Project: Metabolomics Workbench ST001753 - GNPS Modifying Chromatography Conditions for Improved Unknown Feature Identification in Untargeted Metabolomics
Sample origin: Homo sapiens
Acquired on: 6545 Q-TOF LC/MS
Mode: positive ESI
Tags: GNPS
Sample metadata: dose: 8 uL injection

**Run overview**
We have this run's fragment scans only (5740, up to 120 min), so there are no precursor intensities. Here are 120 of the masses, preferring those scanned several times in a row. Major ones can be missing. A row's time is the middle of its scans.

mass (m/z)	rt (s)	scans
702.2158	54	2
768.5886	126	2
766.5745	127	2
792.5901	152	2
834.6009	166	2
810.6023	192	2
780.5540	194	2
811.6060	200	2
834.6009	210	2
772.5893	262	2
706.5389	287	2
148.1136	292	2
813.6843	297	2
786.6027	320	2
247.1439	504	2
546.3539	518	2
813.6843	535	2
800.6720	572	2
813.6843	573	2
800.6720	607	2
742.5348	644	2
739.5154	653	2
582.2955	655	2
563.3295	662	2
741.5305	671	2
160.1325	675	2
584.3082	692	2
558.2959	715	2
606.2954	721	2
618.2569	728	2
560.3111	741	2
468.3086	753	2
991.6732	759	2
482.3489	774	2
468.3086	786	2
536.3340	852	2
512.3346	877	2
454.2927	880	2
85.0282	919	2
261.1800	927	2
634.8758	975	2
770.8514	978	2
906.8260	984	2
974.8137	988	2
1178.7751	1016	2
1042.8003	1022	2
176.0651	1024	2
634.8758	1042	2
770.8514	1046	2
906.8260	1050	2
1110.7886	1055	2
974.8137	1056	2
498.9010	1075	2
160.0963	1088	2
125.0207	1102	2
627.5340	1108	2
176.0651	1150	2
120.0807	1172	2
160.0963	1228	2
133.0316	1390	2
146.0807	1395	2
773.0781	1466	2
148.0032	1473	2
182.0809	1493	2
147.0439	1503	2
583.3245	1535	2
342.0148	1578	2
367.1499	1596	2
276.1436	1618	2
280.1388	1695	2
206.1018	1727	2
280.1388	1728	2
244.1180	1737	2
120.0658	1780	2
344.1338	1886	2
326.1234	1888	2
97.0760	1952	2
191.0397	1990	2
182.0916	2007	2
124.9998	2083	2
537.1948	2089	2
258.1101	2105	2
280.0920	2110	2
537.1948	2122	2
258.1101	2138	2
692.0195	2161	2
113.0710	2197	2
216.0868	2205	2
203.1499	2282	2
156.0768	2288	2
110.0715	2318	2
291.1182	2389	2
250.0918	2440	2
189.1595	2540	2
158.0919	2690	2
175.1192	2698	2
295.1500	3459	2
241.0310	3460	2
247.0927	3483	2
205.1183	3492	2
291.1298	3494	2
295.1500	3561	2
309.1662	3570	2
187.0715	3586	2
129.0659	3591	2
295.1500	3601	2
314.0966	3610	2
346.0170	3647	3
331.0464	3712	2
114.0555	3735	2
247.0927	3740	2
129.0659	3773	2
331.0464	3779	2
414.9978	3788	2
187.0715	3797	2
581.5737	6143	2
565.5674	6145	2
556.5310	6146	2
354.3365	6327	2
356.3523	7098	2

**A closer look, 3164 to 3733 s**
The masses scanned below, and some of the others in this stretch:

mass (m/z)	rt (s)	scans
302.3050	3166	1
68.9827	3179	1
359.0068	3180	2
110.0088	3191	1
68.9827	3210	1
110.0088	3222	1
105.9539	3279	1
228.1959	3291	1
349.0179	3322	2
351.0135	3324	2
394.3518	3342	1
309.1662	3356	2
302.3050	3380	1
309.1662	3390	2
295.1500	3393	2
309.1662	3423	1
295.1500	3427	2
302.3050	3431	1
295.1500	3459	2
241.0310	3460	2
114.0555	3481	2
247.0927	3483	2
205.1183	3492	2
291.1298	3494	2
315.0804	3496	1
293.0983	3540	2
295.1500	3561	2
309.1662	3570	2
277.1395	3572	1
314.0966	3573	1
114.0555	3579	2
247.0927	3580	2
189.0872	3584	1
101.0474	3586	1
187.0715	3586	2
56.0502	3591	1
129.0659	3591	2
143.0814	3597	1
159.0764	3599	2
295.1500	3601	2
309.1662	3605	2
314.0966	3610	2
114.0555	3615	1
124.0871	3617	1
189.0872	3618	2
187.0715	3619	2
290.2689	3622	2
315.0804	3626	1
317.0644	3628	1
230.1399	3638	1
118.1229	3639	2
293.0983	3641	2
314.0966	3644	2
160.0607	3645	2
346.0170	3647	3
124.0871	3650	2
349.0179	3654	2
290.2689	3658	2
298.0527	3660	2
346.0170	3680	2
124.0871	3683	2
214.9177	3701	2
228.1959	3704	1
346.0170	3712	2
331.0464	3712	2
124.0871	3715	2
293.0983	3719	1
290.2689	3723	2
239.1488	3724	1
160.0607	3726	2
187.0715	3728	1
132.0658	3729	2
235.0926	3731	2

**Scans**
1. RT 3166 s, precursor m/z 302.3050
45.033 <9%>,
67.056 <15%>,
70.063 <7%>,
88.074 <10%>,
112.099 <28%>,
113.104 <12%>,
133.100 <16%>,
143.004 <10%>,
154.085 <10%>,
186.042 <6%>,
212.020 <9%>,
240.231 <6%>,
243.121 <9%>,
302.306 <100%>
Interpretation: Tentative composition C18H40NO2+.

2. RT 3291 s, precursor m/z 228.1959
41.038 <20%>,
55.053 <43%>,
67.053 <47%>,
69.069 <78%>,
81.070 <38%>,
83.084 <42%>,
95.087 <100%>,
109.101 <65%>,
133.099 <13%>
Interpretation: Tentative composition C13H26NO2+. The call may need more than this one scan.

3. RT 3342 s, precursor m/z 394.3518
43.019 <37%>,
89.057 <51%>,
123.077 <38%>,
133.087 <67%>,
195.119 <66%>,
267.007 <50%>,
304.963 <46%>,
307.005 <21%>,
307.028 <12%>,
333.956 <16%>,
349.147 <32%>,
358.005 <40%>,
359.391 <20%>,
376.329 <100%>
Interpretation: Low-mass fragments fit 133.087 C6H13O3+. Often a marker: 133.087 (polyethylene glycol unit); isomers are possible. No formula scored well. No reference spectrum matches.

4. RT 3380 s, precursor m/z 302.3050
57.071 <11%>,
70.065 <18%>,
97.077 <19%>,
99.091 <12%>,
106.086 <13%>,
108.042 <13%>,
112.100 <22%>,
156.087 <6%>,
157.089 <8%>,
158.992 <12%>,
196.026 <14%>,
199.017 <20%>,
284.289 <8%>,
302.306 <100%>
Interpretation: Tentative composition C18H40NO2+.

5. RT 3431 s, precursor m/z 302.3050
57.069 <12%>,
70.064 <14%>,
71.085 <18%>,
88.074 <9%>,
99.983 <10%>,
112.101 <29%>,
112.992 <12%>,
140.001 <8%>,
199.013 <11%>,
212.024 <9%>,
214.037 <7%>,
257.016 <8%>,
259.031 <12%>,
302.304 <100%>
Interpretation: Tentative composition C18H40NO2+.

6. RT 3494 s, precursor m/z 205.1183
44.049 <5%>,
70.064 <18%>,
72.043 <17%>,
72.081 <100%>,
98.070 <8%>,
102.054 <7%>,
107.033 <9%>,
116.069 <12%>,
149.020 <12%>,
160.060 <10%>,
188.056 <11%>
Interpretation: Likely formula C8H16N2O4 ([M+H]+, ion C8H17N2O4+). Confidence 0.91. Likely class: Carboxylic acids and derivatives. This scan alone may not settle the call.
Peak assignments:
44.049 = C2H6N+
70.064 = C4H8N+
72.081 = C4H10N+
160.060 = C6H10NO4+

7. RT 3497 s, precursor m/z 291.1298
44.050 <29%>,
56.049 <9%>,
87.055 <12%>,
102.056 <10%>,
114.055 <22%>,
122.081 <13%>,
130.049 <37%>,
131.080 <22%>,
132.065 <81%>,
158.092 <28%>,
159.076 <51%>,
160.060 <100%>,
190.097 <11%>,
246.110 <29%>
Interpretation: Likely formula C10H18N4O6 ([M+H]+, ion C10H19N4O6+). Confidence 0.97. Likely class: Carboxylic acids and derivatives.
Structure candidates for C10H18N4O6 [M+H]+, most likely first:
NC(=O)CN(CCN(CC(=O)O)CC(=O)O)CC(N)=O, p=50%
NC(=O)CN(CCN(CC(N)=O)CC(=O)O)CC(=O)O, p=15%
NC(=O)CN(CCN(CNC=O)CC(=O)O)COC=O, p=4%
none of these, p=31%
Peak assignments:
44.050 = C2H6N+
56.049 = C3H6N+
87.055 = C3H7N2O+
114.055 = C5H8NO2+
122.081 = C4H12NO3+
130.049 = C5H8NO3+
132.065 = C5H10NO3+
158.092 = C6H12N3O2+
159.076 = C6H11N2O3+
160.060 = C6H10NO4+

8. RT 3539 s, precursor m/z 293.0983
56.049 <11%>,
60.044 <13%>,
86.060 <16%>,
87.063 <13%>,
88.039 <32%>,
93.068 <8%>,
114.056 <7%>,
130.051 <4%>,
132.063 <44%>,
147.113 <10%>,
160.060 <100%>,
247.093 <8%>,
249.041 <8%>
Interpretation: Tentatively EDTA, O=C(O)CN(CCN(CC(=O)O)CC(=O)O)CC(=O)O (C10H16N2O8, [M+H]+). Confidence 0.60.
Structure candidates for C10H16N2O8 [M+H]+, most likely first:
EDTA, O=C(O)CN(CCN(CC(=O)O)CC(=O)O)CC(=O)O, p=60%
none of these, p=40%
Peak assignments:
56.049 = C3H6N+
60.044 = C2H6NO+
86.060 = C4H8NO+
88.039 = C3H6NO2+
130.051 = C5H8NO3+
147.113 = C6H15N2O2+
160.060 = C6H10NO4+
247.093 = C9H15N2O6+

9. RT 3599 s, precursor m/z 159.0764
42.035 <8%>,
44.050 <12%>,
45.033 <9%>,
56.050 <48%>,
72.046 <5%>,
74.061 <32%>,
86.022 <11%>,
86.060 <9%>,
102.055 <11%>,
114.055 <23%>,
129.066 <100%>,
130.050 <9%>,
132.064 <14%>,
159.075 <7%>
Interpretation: Likely formula C6H10N2O3 ([M+H]+, ion C6H11N2O3+). Confidence 0.85.
Peak assignments:
44.050 = C2H6N+
45.033 = C2H5O+
56.050 = C3H6N+
74.061 = C3H8NO+
86.060 = C4H8NO+
102.055 = C4H8NO2+
114.055 = C5H8NO2+
129.066 = C5H9N2O2+
130.050 = C5H8NO3+
132.064 = C5H10NO3+
159.075 = C6H11N2O3+ (precursor)

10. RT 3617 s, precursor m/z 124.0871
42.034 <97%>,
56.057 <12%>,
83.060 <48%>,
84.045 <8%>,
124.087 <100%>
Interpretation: The ion is C6H10N3+. Confidence 0.98.
Peak assignments:
42.034 = C2H4N+
83.060 = C4H7N2+
124.087 = C6H10N3+ (precursor)

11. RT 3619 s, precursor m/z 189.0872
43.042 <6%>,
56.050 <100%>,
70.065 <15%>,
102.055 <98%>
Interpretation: Likely formula C7H12N2O4 ([M+H]+, ion C7H13N2O4+). Confidence 0.94. Likely class: Carboxylic acids and derivatives.
Peak assignments:
56.050 = C3H6N+
70.065 = C4H8N+
102.055 = C4H8NO2+

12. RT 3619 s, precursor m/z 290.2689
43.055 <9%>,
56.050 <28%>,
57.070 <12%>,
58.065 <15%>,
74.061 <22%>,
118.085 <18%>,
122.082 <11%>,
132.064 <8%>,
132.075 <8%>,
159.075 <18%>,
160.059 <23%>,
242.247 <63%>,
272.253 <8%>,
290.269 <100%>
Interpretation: The ion is C16H36NO3+. Confidence 0.99.
Peak assignments:
43.055 = C3H7+
56.050 = C3H6N+
57.070 = C4H9+
58.065 = C3H8N+
74.061 = C3H8NO+
242.247 = C15H32NO+
290.269 = C16H36NO3+ (precursor)

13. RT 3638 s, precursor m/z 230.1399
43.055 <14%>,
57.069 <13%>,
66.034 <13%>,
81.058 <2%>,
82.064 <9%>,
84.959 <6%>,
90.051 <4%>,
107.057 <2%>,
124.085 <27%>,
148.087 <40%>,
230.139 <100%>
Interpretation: The ion is C12H16N5+. Confidence 0.91.
Peak assignments:
43.055 = C3H7+
57.069 = C4H9+
66.034 = C4H4N+
82.064 = C5H8N+
148.087 = C8H10N3+
230.139 = C12H16N5+ (precursor)

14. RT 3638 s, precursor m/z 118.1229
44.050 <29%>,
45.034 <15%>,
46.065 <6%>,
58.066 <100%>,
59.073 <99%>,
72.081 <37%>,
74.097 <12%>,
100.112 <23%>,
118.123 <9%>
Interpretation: Formula C6H15NO, ion [M+H]+. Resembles N,N-Diethylethanolamine (N(CC)(CC)CCO) but not peak for peak; possibly an isomer.
Peak assignments:
44.050 = C2H6N+
45.034 = C2H5O+
46.065 = C2H8N+
58.066 = C3H8N+
72.081 = C4H10N+
74.097 = C4H12N+
100.112 = C6H14N+
118.123 = C6H16NO+ (precursor)

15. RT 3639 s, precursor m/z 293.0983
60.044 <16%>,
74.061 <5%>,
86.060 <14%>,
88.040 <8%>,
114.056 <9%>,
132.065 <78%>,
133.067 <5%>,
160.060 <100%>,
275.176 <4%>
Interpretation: Level 2: EDTA | C10H16N2O8 | [M+H]+ | O=C(O)CN(CCN(CC(=O)O)CC(=O)O)CC(=O)O.
Peak assignments:
60.044 = C2H6NO+
74.061 = C3H8NO+
86.060 = C4H8NO+
88.040 = C3H6NO2+
114.056 = C5H8NO2+
132.065 = C5H10NO3+
160.060 = C6H10NO4+ (*CCN(CC(=O)O)CC(=O)O)

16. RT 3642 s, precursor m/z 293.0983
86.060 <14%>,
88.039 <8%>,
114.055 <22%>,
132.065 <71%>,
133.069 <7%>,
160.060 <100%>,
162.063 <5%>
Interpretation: [M+H]+ of EDTA (C10H16N2O8); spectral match. O=C(O)CN(CCN(CC(=O)O)CC(=O)O)CC(=O)O.
Peak assignments:
86.060 = C4H8NO+
88.039 = C3H6NO2+
114.055 = C5H8NO2+
132.065 = C5H10NO3+
160.060 = C6H10NO4+ (*CCN(CC(=O)O)CC(=O)O)

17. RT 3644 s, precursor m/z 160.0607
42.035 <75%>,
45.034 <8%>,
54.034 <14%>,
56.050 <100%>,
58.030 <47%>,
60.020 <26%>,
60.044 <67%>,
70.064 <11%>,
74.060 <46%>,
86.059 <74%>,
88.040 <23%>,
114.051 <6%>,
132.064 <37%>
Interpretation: The ion is C6H10NO4+. Confidence 0.99. Likely class: Carboxylic acids and derivatives.
Peak assignments:
42.035 = C2H4N+
45.034 = C2H5O+
54.034 = C3H4N+
56.050 = C3H6N+
60.044 = C2H6NO+
74.060 = C3H8NO+
86.059 = C4H8NO+
132.064 = C5H10NO3+

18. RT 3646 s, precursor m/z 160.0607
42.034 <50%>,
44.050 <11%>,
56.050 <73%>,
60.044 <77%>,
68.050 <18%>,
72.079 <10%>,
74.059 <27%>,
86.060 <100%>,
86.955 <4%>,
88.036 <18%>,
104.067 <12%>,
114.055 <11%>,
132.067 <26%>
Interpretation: The ion is C6H10NO4+. Confidence 0.99. Likely class: Carboxylic acids and derivatives.
Peak assignments:
42.034 = C2H4N+
44.050 = C2H6N+
56.050 = C3H6N+
60.044 = C2H6NO+
68.050 = C4H6N+
74.059 = C3H8NO+
86.060 = C4H8NO+
114.055 = C5H8NO2+

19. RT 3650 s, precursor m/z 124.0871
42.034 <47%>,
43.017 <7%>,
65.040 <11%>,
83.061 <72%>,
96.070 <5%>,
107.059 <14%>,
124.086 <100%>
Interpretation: The ion is C6H10N3+. Confidence 1.00.
Peak assignments:
42.034 = C2H4N+
83.061 = C4H7N2+
124.086 = C6H10N3+ (precursor)

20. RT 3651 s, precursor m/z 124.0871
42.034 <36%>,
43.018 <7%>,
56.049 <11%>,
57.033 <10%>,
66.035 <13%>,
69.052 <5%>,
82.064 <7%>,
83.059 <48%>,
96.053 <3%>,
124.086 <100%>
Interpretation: The ion is C6H10N3+. Confidence 1.00.
Peak assignments:
42.034 = C2H4N+
56.049 = C3H6N+
66.035 = C4H4N+
82.064 = C5H8N+
83.059 = C4H7N2+
124.086 = C6H10N3+ (precursor)

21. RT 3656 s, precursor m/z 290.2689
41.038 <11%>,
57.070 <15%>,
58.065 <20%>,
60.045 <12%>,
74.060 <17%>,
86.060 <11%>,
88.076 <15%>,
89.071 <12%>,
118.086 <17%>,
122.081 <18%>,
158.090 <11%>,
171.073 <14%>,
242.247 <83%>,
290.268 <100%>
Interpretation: The ion is C16H36NO3+. Confidence 0.99.
Peak assignments:
41.038 = C3H5+
57.070 = C4H9+
58.065 = C3H8N+
60.045 = C2H6NO+
74.060 = C3H8NO+
86.060 = C4H8NO+
88.076 = C4H10NO+
118.086 = C5H12NO2+
122.081 = C4H12NO3+
242.247 = C15H32NO+
290.268 = C16H36NO3+ (precursor)

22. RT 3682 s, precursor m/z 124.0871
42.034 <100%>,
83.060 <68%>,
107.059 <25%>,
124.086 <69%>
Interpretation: The ion is C6H10N3+. Confidence 1.00.
Peak assignments:
42.034 = C2H4N+
83.060 = C4H7N2+
124.086 = C6H10N3+ (precursor)

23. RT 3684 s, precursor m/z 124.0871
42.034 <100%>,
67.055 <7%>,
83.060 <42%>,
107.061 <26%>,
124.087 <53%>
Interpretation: The ion is C6H10N3+. Confidence 1.00.
Peak assignments:
42.034 = C2H4N+
83.060 = C4H7N2+
107.061 = C6H7N2+
124.087 = C6H10N3+ (precursor)

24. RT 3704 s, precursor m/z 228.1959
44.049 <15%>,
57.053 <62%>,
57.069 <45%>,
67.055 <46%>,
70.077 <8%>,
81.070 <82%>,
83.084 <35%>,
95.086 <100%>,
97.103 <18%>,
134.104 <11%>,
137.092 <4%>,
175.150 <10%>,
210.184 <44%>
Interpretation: The ion is C13H26NO2+. Confidence 0.99.
Peak assignments:
44.049 = C2H6N+
67.055 = C5H7+
81.070 = C6H9+
95.086 = C7H11+
210.184 = C13H24NO+

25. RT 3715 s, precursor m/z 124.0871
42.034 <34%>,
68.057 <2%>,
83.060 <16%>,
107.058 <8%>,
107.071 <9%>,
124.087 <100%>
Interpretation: The ion is C6H10N3+. Confidence 1.00.
Peak assignments:
42.034 = C2H4N+
83.060 = C4H7N2+
124.087 = C6H10N3+ (precursor)

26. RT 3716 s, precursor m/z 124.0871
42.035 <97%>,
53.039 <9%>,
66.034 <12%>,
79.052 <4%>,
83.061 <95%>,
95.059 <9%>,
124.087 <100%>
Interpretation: The ion is C6H10N3+. Confidence 0.98.
Peak assignments:
42.035 = C2H4N+
53.039 = C4H5+
66.034 = C4H4N+
83.061 = C4H7N2+
124.087 = C6H10N3+ (precursor)

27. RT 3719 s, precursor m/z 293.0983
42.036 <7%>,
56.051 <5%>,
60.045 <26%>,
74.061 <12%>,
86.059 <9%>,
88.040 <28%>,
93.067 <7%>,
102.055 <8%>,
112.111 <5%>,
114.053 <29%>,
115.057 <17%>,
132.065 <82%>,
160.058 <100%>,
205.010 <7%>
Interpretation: EDTA, C10H16N2O8, [M+H]+, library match (level 2). SMILES O=C(O)CN(CCN(CC(=O)O)CC(=O)O)CC(=O)O.
Peak assignments:
60.045 = C2H6NO+
74.061 = C3H8NO+
86.059 = C4H8NO+
102.055 = C4H8NO2+
132.065 = C5H10NO3+

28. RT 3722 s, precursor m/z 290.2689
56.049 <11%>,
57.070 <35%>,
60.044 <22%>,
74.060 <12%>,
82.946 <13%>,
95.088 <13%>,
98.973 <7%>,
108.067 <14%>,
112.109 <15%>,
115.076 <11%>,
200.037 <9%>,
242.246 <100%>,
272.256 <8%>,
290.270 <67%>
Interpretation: Likely formula C16H35NO3 ([M+H]+, ion C16H36NO3+). Confidence 0.82.
Peak assignments:
56.049 = C3H6N+
57.070 = C4H9+
60.044 = C2H6NO+
74.060 = C3H8NO+
242.246 = C15H32NO+
290.270 = C16H36NO3+ (precursor)

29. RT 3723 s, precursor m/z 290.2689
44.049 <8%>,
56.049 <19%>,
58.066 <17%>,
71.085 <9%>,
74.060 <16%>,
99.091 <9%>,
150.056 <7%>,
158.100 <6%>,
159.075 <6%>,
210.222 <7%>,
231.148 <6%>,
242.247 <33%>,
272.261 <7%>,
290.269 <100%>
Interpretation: The ion is C16H36NO3+. Confidence 0.93.
Structure candidates for C16H32O3 [M+NH4]+, most likely first:
hydroxyhexadecanoate, CCCCCCCCCCCCCCC(O)C(=O)O, p=6%
16-hydroxypalmitic acid, O=C(O)CCCCCCCCCCCCCCCO, p=4%
none of these, p=90%
Peak assignments:
44.049 = C2H6N+
56.049 = C3H6N+
71.085 = C5H11+
74.060 = C3H8NO+
210.222 = C14H28N+
242.247 = C15H32NO+
290.269 = C16H36NO3+ (precursor)

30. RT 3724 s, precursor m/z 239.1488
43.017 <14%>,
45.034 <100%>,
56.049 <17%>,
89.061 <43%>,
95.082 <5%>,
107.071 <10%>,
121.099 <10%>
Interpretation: Tentatively pentaethylene glycol, OCCOCCOCCOCCOCCO (C10H22O6, [M+H]+). This scan alone may not settle the call. Confidence 0.61.
Structure candidates for C10H22O6 [M+H]+, most likely first:
pentaethylene glycol, OCCOCCOCCOCCOCCO, p=61%
none of these, p=39%
Peak assignments:
43.017 = C2H3O+
45.034 = C2H5O+

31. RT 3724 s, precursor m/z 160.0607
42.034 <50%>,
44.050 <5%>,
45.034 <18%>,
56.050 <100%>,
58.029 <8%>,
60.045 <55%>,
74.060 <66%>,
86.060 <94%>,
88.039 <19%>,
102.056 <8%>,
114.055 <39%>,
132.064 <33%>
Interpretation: Likely formula C6H9NO4 ([M+H]+, ion C6H10NO4+). Confidence 0.96. Likely class: Carboxylic acids and derivatives.
Structure candidates, most likely first:
2-(2-oxomorpholin-4-yl)acetic acid, O=C(O)CN1CCOC(=O)C1 as [M+H]+, p=24%
N-(2-hydroxyethyl)iminodiacetic acid, O=C(O)CN(CCO)CC(=O)O as [M+H-H2O]+, p=23%
4-(2-hydroxyethyl)morpholine-2,5-dione, O=C1CN(CCO)C(=O)CO1 as [M+H]+, p=7%
none of these, p=46%
Peak assignments:
42.034 = C2H4N+
44.050 = C2H6N+
45.034 = C2H5O+
56.050 = C3H6N+
58.029 = C2H4NO+
60.045 = C2H6NO+
74.060 = C3H8NO+
86.060 = C4H8NO+
88.039 = C3H6NO2+
102.056 = C4H8NO2+
114.055 = C5H8NO2+
132.064 = C5H10NO3+

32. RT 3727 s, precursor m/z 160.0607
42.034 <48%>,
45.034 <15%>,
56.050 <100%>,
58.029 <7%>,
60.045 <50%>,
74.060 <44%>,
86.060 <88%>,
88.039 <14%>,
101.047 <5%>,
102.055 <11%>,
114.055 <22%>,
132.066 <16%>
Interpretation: The ion is C6H10NO4+. Confidence 0.99. Likely class: Carboxylic acids and derivatives. May be an in-source fragment.
Peak assignments:
42.034 = C2H4N+
45.034 = C2H5O+
56.050 = C3H6N+
58.029 = C2H4NO+
60.045 = C2H6NO+
74.060 = C3H8NO+
86.060 = C4H8NO+
88.039 = C3H6NO2+
102.055 = C4H8NO2+
114.055 = C5H8NO2+
132.066 = C5H10NO3+

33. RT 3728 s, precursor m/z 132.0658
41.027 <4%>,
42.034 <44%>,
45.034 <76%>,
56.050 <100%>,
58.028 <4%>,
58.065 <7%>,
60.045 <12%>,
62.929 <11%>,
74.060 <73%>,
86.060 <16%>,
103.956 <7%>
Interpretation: The ion is C5H10NO3+. Confidence 0.95.
Peak assignments:
42.034 = C2H4N+
45.034 = C2H5O+
56.050 = C3H6N+
58.028 = C2H4NO+
58.065 = C3H8N+
60.045 = C2H6NO+
74.060 = C3H8NO+
86.060 = C4H8NO+

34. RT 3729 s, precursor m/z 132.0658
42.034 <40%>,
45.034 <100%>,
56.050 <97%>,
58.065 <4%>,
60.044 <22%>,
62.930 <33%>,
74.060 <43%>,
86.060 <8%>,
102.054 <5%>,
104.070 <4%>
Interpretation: The ion is C5H10NO3+. Confidence 0.95.
Peak assignments:
42.034 = C2H4N+
45.034 = C2H5O+
56.050 = C3H6N+
58.065 = C3H8N+
60.044 = C2H6NO+
74.060 = C3H8NO+
86.060 = C4H8NO+
102.054 = C4H8NO2+
104.070 = C4H10NO2+

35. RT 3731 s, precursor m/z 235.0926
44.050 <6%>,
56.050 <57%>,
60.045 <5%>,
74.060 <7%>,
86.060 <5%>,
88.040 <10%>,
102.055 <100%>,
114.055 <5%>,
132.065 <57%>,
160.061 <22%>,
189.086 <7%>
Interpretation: Likely Ethylenediaminetriacetic acid, O=C(O)CNCCN(CC(=O)O)CC(=O)O (C8H14N2O6, [M+H]+). Confidence 0.70. Likely class: Carboxylic acids and derivatives.
Structure candidates for C8H14N2O6 [M+H]+, most likely first:
Ethylenediaminetriacetic acid, O=C(O)CNCCN(CC(=O)O)CC(=O)O, p=70%
none of these, p=30%
Peak assignments:
44.050 = C2H6N+
56.050 = C3H6N+
60.045 = C2H6NO+
74.060 = C3H8NO+
86.060 = C4H8NO+
88.040 = C3H6NO2+
102.055 = C4H8NO2+ (*CCNCC(=O)O)
114.055 = C5H8NO2+
132.065 = C5H10NO3+
160.061 = C6H10NO4+ (*CCN(CC(=O)O)CC(=O)O)
189.086 = C7H13N2O4+

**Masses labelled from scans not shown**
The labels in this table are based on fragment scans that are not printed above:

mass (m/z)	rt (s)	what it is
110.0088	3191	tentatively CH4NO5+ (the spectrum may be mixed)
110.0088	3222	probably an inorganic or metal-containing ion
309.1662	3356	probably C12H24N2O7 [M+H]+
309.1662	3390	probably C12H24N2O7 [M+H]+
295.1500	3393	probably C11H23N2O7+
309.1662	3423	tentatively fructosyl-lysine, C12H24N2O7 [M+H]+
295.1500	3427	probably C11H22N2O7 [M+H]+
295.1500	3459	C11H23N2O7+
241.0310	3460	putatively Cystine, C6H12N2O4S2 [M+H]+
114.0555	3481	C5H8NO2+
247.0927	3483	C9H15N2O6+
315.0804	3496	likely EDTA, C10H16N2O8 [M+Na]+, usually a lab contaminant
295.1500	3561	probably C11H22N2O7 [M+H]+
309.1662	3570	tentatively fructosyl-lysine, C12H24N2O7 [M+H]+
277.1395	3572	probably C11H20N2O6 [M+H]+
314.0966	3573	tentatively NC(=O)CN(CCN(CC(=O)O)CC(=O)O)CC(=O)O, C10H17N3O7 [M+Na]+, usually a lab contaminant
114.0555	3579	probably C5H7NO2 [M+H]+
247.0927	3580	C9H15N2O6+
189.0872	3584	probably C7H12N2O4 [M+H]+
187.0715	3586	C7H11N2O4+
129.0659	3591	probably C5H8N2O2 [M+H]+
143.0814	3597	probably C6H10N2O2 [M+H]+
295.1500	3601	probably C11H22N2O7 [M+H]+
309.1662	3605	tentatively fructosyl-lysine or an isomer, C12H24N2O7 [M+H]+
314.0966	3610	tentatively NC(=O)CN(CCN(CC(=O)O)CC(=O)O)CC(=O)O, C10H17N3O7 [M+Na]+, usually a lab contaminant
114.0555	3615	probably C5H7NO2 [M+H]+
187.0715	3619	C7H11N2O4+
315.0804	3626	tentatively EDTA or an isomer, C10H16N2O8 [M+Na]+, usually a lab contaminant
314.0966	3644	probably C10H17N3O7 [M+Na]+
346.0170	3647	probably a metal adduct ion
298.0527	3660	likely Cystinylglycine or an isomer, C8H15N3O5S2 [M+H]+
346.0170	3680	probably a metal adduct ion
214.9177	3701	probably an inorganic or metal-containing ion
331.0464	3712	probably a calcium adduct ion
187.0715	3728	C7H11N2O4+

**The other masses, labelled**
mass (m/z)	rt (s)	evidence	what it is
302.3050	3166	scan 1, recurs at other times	tentatively C18H40NO2+ (perhaps background, or a peak's tail)
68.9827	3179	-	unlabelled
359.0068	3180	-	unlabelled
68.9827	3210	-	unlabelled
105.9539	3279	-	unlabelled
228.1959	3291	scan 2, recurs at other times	tentatively C13H26NO2+ (perhaps background, or a peak's tail)
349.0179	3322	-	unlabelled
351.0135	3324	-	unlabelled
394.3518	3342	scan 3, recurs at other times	unlabelled (perhaps background, or a peak's tail)
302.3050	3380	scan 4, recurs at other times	tentatively C18H40NO2+ (perhaps background, or a peak's tail)
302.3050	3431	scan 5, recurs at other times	tentatively C18H40NO2+ (perhaps background, or a peak's tail)
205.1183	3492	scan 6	probably C8H16N2O4 [M+H]+
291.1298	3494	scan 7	probably C10H18N4O6 [M+H]+
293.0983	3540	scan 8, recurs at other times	tentatively EDTA, C10H16N2O8 [M+H]+, usually a lab contaminant (perhaps background, or a peak's tail)
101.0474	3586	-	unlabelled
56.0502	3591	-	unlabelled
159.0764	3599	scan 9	probably C6H10N2O3 [M+H]+
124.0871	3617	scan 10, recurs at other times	C6H10N3+ (perhaps background, or a peak's tail)
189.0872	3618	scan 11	probably C7H12N2O4 [M+H]+
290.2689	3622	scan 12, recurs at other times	C16H36NO3+ (perhaps background, or a peak's tail)
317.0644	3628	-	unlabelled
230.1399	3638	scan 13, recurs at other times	C12H16N5+ (perhaps background, or a peak's tail)
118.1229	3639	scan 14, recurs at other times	tentatively N,N-Diethylethanolamine or an isomer, C6H15NO [M+H]+, usually a lab contaminant (perhaps background, or a peak's tail)
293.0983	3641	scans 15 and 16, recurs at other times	putatively EDTA, C10H16N2O8 [M+H]+, usually a lab contaminant (perhaps background, or a peak's tail)
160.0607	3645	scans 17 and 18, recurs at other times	C6H10NO4+ (perhaps background, or a peak's tail)
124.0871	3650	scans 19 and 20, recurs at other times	C6H10N3+ (perhaps background, or a peak's tail)
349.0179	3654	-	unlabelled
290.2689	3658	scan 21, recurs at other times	C16H36NO3+ (perhaps background, or a peak's tail)
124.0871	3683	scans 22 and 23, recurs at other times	C6H10N3+ (perhaps background, or a peak's tail)
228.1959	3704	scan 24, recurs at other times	C13H26NO2+ (perhaps background, or a peak's tail)
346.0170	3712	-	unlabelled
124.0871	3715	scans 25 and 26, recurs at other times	C6H10N3+ (perhaps background, or a peak's tail)
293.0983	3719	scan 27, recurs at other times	putatively EDTA, C10H16N2O8 [M+H]+, usually a lab contaminant (perhaps background, or a peak's tail)
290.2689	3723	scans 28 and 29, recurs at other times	probably C16H35NO3 [M+H]+ (perhaps background, or a peak's tail)
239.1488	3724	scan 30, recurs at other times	tentatively pentaethylene glycol, C10H22O6 [M+H]+, usually a lab contaminant (perhaps background, or a peak's tail)
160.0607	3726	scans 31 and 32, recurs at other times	probably C6H9NO4 [M+H]+ (perhaps background, or a peak's tail)
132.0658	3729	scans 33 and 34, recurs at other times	C5H10NO3+ (perhaps background, or a peak's tail)
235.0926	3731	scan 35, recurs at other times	likely Ethylenediaminetriacetic acid, C8H14N2O6 [M+H]+ (perhaps background, or a peak's tail)